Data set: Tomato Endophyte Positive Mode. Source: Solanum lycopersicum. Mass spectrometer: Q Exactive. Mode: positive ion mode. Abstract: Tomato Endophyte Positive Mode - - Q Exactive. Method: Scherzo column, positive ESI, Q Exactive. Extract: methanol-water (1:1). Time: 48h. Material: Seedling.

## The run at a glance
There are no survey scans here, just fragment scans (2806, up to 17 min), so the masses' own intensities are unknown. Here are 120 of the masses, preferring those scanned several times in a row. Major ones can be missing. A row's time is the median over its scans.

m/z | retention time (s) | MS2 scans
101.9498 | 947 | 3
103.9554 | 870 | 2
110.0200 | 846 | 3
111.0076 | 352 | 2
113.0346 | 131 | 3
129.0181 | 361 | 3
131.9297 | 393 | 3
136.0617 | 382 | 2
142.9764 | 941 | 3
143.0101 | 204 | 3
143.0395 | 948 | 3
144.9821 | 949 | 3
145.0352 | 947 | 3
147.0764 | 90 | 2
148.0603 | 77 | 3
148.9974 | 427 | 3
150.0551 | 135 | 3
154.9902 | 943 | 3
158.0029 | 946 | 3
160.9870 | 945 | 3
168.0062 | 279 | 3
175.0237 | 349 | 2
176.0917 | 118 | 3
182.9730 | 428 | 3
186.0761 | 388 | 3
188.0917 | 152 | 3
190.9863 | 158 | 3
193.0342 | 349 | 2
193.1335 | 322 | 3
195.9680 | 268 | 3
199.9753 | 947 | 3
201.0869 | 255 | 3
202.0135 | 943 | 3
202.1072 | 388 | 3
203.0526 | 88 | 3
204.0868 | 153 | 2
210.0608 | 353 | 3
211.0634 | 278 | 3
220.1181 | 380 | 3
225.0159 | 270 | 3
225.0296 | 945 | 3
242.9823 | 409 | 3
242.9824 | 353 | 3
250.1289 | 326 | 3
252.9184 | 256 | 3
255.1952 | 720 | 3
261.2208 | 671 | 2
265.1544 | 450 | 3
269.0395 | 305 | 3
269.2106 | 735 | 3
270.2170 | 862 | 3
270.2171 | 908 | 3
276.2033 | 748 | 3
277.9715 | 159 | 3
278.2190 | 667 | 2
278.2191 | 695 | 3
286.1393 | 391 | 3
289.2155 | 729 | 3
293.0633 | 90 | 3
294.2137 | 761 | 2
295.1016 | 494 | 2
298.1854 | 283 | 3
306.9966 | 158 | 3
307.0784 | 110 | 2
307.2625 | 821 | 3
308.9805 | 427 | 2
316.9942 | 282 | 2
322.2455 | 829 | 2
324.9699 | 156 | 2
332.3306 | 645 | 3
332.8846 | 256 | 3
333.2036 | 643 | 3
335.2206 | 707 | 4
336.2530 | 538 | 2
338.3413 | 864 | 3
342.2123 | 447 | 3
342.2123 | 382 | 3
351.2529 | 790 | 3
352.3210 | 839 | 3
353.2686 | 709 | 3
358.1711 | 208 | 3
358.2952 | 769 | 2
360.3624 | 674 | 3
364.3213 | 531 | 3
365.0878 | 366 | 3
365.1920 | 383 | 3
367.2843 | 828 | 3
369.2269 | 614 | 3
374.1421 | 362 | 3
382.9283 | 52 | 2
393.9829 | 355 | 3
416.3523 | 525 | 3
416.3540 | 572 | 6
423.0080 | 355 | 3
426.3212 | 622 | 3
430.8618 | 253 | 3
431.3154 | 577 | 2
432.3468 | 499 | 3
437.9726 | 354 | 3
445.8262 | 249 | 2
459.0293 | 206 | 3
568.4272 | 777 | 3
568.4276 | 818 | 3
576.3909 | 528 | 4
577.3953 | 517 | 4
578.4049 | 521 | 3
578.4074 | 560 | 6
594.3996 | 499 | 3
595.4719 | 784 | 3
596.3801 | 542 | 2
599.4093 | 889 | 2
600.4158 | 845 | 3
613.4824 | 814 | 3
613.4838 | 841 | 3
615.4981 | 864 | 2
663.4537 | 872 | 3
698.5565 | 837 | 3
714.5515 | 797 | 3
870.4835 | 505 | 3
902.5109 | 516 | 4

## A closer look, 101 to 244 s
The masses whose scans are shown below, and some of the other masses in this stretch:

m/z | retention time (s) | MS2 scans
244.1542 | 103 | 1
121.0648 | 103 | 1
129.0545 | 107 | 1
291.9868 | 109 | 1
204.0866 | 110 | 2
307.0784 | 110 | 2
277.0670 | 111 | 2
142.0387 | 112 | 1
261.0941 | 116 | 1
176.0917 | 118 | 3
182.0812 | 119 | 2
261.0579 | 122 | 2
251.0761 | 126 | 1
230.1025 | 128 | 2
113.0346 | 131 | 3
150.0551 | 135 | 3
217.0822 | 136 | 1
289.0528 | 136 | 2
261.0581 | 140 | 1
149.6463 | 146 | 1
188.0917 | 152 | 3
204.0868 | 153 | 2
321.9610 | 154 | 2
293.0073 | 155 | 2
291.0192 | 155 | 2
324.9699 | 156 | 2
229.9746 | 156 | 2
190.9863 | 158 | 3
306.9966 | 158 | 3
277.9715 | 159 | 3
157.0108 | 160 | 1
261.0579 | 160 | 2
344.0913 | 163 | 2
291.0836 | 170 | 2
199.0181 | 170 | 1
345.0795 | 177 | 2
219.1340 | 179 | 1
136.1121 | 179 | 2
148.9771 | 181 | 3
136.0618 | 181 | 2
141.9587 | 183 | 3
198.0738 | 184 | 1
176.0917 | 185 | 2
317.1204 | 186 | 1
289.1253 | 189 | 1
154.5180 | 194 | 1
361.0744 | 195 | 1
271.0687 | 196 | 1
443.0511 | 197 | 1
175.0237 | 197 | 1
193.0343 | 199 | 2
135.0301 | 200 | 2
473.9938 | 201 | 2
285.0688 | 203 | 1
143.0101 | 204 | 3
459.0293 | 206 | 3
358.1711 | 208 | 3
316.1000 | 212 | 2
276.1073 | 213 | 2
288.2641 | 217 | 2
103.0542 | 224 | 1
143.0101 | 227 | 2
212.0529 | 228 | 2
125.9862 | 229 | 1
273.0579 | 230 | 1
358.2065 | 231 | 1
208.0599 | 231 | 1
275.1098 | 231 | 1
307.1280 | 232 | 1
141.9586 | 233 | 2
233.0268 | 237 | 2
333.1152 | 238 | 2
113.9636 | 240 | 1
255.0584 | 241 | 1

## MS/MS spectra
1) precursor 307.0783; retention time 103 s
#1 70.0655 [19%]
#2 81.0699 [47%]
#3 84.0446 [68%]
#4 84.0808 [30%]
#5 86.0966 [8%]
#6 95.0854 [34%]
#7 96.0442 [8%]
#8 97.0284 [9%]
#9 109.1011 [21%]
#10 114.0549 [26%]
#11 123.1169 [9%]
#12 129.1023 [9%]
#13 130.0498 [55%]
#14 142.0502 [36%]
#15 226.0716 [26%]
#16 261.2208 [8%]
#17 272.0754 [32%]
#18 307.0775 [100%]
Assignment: Formula candidates: C11H11N6O5+ 0.25; C11H19N2O4S2+ 0.12. By mass alone: 142.0502 C6H8NO3+, 130.0498 C5H8NO3+, 129.1023 C6H13N2O+, 123.1169 C9H15+, 114.0549 C5H8NO2+, 109.1011 C8H13+, 97.0284 C5H5O2+, 96.0442 C5H6NO+, 95.0854 C7H11+, 86.0966 C5H12N+, 84.0808 C5H10N+, 84.0446 C4H6NO+, 81.0699 C6H9+, 70.0655 C4H8N+. Possible markers: 84.0808 (lysine or pipecolate immonium), 84.0446 (glutamate or glutamine fragment), 70.0655 (proline immonium).

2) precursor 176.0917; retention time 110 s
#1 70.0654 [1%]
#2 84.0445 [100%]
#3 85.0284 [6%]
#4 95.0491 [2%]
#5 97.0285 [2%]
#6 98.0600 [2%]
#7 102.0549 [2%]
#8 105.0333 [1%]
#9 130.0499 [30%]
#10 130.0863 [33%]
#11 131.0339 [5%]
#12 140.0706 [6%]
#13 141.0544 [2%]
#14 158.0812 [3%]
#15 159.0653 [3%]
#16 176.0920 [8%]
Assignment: Likely Poly(gamma-ethyl L-glutamate), CCOC(=O)CCC(N)C(=O)O (C7H13NO4, [M+H]+). (p = 0.77).
Possible structures for C7H13NO4 [M+H]+ (probability): Poly(gamma-ethyl L-glutamate), CCOC(=O)CCC(N)C(=O)O: 77% | other: 23%
Peak assignments: 176.0920: C7H14NO4+ (precursor) | 140.0706: C7H10NO2+ loss of 2 H2O | 131.0339: C5H7O4+ loss of C2H7N | 130.0863: C6H12NO2+ loss of CH2O2 | 130.0499: C5H8NO3+ loss of C2H6O | 85.0284: C4H5O2+ loss of C3H9NO2 | 84.0445: C4H6NO+ loss of C3H8O3

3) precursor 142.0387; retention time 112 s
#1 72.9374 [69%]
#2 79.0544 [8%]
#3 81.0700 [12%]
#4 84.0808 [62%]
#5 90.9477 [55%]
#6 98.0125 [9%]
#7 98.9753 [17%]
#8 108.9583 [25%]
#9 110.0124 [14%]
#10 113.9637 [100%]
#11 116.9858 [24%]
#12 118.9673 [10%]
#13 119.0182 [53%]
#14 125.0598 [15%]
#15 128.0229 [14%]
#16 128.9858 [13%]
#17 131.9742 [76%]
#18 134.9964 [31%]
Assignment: Losses from the precursor: CH4O to 110.0124. By mass alone: 79.0544 C6H7+.

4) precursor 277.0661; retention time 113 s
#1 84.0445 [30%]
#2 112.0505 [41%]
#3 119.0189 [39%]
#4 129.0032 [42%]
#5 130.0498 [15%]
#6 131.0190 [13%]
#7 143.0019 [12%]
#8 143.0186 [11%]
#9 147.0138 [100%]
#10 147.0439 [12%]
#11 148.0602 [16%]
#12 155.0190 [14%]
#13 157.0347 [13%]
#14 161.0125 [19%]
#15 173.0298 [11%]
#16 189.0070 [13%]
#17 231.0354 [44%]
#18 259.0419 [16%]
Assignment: By mass alone: 130.0498 C5H8NO3+, 112.0505 C4H6N3O+, 84.0445 C4H6NO+. Possible markers: 84.0445 (glutamate or glutamine fragment).

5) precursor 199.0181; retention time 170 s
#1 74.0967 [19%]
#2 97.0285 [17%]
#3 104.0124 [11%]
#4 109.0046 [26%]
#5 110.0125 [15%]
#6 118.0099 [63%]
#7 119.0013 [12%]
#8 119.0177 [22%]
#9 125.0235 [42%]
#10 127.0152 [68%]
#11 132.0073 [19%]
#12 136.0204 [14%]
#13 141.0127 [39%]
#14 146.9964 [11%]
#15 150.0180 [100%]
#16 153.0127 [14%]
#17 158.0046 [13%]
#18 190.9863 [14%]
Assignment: Losses from the precursor: CH2O2 to 153.0127. By mass alone: 125.0235 C6H5O3+, 97.0285 C5H5O2+.

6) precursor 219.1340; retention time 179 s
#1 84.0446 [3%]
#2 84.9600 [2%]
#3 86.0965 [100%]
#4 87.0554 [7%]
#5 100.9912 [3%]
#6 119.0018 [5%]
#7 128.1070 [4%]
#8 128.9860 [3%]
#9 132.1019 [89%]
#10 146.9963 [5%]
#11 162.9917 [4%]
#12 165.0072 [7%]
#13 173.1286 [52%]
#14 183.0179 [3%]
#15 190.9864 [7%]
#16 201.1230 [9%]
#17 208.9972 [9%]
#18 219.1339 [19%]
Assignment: [M+H]+ of C9H18N2O4; probably Serylleucine, CC(C)CC(NC(=O)C(N)CO)C(=O)O or a near isomer. (p = 0.70). Likely class: Carboxylic acids and derivatives.
Peak assignments: 219.1339: C9H19N2O4+ (precursor) | 201.1230: C9H17N2O3+ loss of H2O | 173.1286: C8H17N2O2+ loss of CH2O2 | 132.1019: C6H14NO2+ loss of C3H5NO2 | 128.1070: C7H14NO+ loss of C2H5NO3 | 87.0554: C3H7N2O+ | 86.0965: C5H12N+

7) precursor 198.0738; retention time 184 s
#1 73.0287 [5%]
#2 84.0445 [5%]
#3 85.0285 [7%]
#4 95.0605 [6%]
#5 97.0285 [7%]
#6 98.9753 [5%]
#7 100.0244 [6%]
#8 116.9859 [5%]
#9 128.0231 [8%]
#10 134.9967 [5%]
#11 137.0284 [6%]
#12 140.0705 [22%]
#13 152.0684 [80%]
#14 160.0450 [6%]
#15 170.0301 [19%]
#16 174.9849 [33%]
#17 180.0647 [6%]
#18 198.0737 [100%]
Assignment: Ion C7H13NNaO4+, likely [M+Na]+ of C7H13NO4; structure open. (p = 0.72).
Peak assignments: 198.0737: C7H13NNaO4+ (precursor) | 152.0684: C6H11NNaO2+ loss of CH2O2 | 140.0705: C7H10NO2+ | 97.0285: C5H5O2+ | 85.0285: C4H5O2+ | 84.0445: C4H6NO+ | 73.0287: C3H5O2+

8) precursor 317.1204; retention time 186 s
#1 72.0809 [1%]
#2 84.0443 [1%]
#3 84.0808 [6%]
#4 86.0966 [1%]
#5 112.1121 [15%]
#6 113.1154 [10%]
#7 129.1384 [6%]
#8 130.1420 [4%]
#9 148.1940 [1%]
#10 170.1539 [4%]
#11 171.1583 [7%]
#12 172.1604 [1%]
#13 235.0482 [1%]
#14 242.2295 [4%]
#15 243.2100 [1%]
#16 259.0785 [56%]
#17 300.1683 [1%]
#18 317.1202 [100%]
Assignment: By mass alone: 112.1121 C7H14N+, 84.0808 C5H10N+.

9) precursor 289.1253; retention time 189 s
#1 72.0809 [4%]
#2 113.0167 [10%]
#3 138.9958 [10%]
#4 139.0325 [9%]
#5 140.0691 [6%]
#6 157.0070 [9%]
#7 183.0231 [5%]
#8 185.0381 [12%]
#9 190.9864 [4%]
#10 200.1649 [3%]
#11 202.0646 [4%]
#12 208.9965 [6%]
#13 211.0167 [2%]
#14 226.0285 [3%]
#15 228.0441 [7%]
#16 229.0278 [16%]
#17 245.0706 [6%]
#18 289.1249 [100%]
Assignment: By mass alone: 72.0809 C4H10N+.

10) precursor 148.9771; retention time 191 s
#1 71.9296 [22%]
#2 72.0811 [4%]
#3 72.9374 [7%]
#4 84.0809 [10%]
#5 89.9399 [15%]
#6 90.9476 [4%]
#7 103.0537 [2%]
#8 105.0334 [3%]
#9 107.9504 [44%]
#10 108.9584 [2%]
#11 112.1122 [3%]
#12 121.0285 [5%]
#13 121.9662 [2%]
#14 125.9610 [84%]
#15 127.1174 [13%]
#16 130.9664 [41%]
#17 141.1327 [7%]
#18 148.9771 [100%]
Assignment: Probably not a sample metabolite as such: iron adduct ion, FeC2H7NO3+. (p = 0.97)

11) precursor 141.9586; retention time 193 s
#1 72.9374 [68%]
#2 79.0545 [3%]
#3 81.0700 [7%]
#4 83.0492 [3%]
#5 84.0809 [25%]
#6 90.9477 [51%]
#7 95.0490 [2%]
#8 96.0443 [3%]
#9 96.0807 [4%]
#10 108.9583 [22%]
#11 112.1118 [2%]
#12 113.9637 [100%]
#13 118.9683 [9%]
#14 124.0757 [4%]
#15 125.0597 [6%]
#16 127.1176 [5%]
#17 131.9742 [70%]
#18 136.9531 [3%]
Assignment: Likely inorganic or metal-containing ion. (p = 0.80)

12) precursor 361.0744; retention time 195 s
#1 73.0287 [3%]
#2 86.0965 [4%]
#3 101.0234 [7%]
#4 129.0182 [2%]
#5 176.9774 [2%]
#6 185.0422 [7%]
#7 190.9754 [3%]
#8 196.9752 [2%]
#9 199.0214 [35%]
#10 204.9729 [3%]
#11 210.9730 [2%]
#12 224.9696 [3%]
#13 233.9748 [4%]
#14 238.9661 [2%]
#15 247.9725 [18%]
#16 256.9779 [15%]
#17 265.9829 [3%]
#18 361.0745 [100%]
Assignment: Losses from the precursor: C6H10O5 to 199.0214, C6H8O6 to 185.0422. By mass alone: 101.0234 C4H5O3+, 86.0965 C5H12N+, 73.0287 C3H5O2+.

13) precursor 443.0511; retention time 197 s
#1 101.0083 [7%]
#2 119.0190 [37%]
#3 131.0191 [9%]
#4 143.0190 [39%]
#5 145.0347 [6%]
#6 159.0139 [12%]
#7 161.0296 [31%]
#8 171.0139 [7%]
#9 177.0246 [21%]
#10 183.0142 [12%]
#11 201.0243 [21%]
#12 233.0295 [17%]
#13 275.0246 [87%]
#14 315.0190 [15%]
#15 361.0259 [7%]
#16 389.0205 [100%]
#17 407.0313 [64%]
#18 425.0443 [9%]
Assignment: Formula candidates: C18H16N2NaO8S+ 0.12. Losses from the precursor: 2 H2O to 407.0313, 3 H2O to 389.0205.

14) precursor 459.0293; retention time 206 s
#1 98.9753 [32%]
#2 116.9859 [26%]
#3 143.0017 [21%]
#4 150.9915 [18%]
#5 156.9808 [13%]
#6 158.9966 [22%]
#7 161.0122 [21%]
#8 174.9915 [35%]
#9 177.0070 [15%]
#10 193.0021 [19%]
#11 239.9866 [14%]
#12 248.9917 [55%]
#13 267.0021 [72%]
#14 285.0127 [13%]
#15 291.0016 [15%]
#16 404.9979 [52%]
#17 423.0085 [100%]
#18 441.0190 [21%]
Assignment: Losses from the precursor: H2O to 441.0190, 2 H2O to 423.0085, 3 H2O to 404.9979.

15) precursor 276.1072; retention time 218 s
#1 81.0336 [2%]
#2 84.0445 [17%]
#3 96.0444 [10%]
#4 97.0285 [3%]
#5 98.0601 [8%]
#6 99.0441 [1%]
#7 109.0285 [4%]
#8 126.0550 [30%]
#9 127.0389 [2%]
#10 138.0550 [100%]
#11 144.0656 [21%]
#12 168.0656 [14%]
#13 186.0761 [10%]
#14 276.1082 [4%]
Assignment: [M+H-H2O]+ of C11H19NO8; best candidate, uncertain: N-Acetylmuramic Acid, CC(=O)NC1C(O)OC(CO)C(O)C1OC(C)C(=O)O. (p = 0.67). Likely class: Organooxygen compounds.
Possible structures (probability): N-Acetylmuramic Acid, CC(=O)NC1C(O)OC(CO)C(O)C1OC(C)C(=O)O as [M+H-H2O]+: 67% | CC(O)=NC1C2OCC(O2)C(O)C1OC(C)C(=O)O as [M+H]+: 13% | other: 20%
Peak assignments: 276.1082: C11H18NO7+ (precursor) | 186.0761: C8H12NO4+ loss of C3H6O3 | 168.0656: C8H10NO3+ | 144.0656: C6H10NO3+ | 138.0550: C7H8NO2+ | 126.0550: C6H8NO2+ | 98.0601: C5H8NO+ | 96.0444: C5H6NO+ | 84.0445: C4H6NO+

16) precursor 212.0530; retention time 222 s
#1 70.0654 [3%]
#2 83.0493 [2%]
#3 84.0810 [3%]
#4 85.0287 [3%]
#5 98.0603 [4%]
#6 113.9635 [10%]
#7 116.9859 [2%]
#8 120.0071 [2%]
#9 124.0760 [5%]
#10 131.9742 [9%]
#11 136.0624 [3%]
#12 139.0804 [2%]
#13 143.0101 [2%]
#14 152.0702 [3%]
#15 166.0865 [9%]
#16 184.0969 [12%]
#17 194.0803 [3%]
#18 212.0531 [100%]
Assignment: Best ion formula, uncertain: C7H11NNaO5+. Another ion of the same compound would help confirm this.

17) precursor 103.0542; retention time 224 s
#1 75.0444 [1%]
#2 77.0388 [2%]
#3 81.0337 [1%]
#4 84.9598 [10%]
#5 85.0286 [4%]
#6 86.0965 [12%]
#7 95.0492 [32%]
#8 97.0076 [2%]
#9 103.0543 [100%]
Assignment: By mass alone: 77.0388 C6H5+.

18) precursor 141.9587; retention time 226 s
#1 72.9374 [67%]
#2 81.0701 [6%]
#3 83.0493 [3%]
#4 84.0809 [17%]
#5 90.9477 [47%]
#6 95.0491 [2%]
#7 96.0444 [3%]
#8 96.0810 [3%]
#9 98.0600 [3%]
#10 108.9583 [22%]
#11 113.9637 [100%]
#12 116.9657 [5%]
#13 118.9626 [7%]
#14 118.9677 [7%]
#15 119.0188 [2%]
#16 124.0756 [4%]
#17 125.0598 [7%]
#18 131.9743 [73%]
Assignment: Likely inorganic or metal-containing ion. (p = 0.80)

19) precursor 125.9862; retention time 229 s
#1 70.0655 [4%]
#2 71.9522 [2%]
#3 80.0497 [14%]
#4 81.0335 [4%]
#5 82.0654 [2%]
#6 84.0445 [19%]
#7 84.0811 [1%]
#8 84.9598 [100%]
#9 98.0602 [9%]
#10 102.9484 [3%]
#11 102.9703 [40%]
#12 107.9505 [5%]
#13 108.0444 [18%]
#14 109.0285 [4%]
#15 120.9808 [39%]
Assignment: Probably not a sample metabolite as such: calcium adduct ion, CaC3H4NO2+. (p = 0.65)

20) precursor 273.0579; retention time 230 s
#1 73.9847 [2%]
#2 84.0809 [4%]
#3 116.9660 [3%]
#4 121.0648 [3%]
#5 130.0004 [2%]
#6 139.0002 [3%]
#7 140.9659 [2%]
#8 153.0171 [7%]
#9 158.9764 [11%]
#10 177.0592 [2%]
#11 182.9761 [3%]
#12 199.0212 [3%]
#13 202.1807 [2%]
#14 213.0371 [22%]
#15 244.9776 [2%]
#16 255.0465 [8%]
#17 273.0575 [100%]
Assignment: Losses from the precursor: H2O to 255.0465, C2H4O2 to 213.0371. By mass alone: 121.0648 C8H9O+.

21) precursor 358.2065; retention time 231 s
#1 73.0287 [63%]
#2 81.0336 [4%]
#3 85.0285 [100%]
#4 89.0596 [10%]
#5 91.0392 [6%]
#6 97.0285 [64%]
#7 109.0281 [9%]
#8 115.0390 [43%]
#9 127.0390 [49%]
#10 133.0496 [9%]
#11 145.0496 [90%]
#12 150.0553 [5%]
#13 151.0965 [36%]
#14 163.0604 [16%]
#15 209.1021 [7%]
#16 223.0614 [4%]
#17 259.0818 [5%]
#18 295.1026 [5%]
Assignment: By mass alone: 145.0496 C6H9O4+, 127.0390 C6H7O3+, 115.0390 C5H7O3+, 97.0285 C5H5O2+, 91.0392 C3H7O3+, 89.0596 C4H9O2+, 85.0285 C4H5O2+, 73.0287 C3H5O2+.

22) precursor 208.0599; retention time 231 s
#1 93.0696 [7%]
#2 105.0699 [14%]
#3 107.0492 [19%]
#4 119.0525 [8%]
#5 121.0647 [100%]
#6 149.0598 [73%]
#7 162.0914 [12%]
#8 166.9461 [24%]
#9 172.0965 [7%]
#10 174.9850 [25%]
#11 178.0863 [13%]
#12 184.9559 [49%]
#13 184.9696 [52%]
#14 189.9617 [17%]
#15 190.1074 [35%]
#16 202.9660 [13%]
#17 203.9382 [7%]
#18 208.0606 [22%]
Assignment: Best ion formula, uncertain: C10H10NO4+. Another ion of the same compound would help confirm this.

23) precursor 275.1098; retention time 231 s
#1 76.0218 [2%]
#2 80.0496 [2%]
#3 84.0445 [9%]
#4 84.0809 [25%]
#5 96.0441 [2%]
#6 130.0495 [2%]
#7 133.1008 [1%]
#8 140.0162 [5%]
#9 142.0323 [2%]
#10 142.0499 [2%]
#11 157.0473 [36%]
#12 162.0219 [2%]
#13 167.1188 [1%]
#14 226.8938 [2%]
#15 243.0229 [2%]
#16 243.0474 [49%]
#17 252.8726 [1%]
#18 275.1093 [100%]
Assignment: By mass alone: 84.0809 C5H10N+, 84.0445 C4H6NO+. Possible markers: 84.0809 (lysine or pipecolate immonium), 84.0445 (glutamate or glutamine fragment).

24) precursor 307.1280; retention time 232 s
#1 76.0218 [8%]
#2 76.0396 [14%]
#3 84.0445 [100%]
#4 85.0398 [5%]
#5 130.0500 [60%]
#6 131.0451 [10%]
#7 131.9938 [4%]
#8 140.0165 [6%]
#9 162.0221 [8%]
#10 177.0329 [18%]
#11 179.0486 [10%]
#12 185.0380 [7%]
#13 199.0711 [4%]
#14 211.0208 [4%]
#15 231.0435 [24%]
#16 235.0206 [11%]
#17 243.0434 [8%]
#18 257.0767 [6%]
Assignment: Formula candidates: C15H19N2O5+ 0.37. By mass alone: 130.0500 C5H8NO3+, 84.0445 C4H6NO+, 76.0396 C2H6NO2+. Possible markers: 84.0445 (glutamate or glutamine fragment).

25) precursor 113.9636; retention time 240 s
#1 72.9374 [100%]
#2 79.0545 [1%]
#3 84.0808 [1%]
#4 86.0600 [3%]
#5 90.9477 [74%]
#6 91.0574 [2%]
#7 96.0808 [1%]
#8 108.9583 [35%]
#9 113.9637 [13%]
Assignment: Probably not a sample metabolite as such: iron adduct ion, FeC2H4NO+. (p = 0.97)

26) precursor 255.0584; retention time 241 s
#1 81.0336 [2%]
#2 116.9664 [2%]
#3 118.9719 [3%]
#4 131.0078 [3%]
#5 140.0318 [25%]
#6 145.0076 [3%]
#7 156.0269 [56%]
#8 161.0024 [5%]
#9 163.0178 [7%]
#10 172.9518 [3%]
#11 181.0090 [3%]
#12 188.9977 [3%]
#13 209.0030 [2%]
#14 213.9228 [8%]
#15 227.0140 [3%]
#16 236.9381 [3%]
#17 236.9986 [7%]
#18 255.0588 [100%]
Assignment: Ion C8H12N2NaO6+, likely [M+Na]+ of C8H12N2O6; structure open. (p = 0.91). Likely class: Carboxylic acids and derivatives. A better scan would help confirm this.
Possible structures for C8H12N2O6 [M+Na]+ (probability): 5-amino-2-[(2-carboxyacetyl)amino]-5-oxopentanoic acid, NC(=O)CCC(NC(=O)CC(=O)O)C(=O)O (in silico): 19% | other: 81%
Peak assignments: 255.0588: C8H12N2NaO6+ (precursor) | 156.0269: C4H7NNaO4+ loss of C4H5NO2 | 140.0318: C4H7NNaO3+ | 131.0078: C3H3N2O4+ | 81.0336: C5H5O+

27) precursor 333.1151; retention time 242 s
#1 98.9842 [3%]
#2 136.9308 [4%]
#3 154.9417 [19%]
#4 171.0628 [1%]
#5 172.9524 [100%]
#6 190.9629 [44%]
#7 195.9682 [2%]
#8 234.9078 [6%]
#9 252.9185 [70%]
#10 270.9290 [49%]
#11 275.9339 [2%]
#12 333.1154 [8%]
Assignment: Composition C12H22NaO9+; not identified further. A better scan would help confirm this. Some main peaks are unassigned, so the spectrum may be mixed.

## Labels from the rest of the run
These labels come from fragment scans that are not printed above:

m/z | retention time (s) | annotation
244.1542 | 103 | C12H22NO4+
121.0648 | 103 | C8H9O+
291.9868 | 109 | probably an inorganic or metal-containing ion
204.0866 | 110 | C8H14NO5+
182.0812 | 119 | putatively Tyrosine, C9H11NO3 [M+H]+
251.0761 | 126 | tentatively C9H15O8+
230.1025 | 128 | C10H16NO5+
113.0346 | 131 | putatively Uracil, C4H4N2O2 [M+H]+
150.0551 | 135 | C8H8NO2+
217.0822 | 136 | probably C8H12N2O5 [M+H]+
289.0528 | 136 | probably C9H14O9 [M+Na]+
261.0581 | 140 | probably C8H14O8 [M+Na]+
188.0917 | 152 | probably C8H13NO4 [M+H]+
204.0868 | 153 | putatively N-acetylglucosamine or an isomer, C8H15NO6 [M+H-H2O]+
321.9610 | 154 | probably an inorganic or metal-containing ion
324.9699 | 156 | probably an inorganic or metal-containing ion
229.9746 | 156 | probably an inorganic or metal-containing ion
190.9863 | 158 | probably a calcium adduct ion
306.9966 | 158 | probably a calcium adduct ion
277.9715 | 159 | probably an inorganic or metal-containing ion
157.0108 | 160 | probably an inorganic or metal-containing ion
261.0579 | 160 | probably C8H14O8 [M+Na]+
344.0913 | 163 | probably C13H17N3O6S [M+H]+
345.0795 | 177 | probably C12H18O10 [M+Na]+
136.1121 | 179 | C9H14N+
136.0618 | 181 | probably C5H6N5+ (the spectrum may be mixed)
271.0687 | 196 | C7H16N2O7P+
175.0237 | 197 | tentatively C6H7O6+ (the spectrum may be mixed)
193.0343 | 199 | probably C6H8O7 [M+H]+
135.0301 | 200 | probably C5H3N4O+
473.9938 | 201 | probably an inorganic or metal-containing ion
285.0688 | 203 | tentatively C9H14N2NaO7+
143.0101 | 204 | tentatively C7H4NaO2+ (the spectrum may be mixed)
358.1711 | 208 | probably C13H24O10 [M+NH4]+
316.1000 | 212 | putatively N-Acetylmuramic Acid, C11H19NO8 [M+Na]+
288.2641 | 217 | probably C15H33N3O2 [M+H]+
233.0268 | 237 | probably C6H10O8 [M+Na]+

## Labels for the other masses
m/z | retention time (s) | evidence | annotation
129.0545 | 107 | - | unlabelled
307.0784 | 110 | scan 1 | unlabelled
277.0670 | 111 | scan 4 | unlabelled
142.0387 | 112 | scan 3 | unlabelled
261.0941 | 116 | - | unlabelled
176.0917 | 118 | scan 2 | likely Poly(gamma-ethyl L-glutamate), C7H13NO4 [M+H]+
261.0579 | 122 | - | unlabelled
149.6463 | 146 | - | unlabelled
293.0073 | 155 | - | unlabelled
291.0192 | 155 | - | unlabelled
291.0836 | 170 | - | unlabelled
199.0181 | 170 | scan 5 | unlabelled
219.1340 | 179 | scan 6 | likely Serylleucine or an isomer, C9H18N2O4 [M+H]+
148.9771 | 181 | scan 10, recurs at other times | probably an iron adduct ion (perhaps background, or a peak's tail)
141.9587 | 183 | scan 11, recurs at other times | probably an inorganic or metal-containing ion (perhaps background, or a peak's tail)
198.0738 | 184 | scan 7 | probably C7H13NO4 [M+Na]+
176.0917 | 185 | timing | probably [M+H]+ of the molecule that gives 198.0738 (C7H13NO4)
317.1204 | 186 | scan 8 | unlabelled
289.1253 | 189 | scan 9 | unlabelled
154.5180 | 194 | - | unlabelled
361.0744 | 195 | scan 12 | unlabelled
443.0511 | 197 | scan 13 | unlabelled
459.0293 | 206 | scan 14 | unlabelled
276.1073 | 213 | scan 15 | tentatively N-Acetylmuramic Acid, C11H19NO8 [M+H-H2O]+
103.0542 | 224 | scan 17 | unlabelled
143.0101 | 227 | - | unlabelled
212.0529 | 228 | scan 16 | tentatively C7H11NNaO5+
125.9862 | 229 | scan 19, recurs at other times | probably a calcium adduct ion (perhaps background, or a peak's tail)
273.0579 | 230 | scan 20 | unlabelled
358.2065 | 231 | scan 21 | unlabelled
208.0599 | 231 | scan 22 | tentatively C10H10NO4+
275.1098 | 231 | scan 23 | unlabelled
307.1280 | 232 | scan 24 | unlabelled
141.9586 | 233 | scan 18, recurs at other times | probably an inorganic or metal-containing ion (perhaps background, or a peak's tail)
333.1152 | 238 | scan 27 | probably C12H22NaO9+ (the spectrum may be mixed)
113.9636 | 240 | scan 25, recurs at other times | probably an iron adduct ion (perhaps background, or a peak's tail)
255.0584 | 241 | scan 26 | probably C8H12N2O6 [M+Na]+

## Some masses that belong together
- At 184 s, 2 masses probably come from one molecule, C7H13NO4: 198.0738 [M+Na]+ and 176.0917 [M+H]+.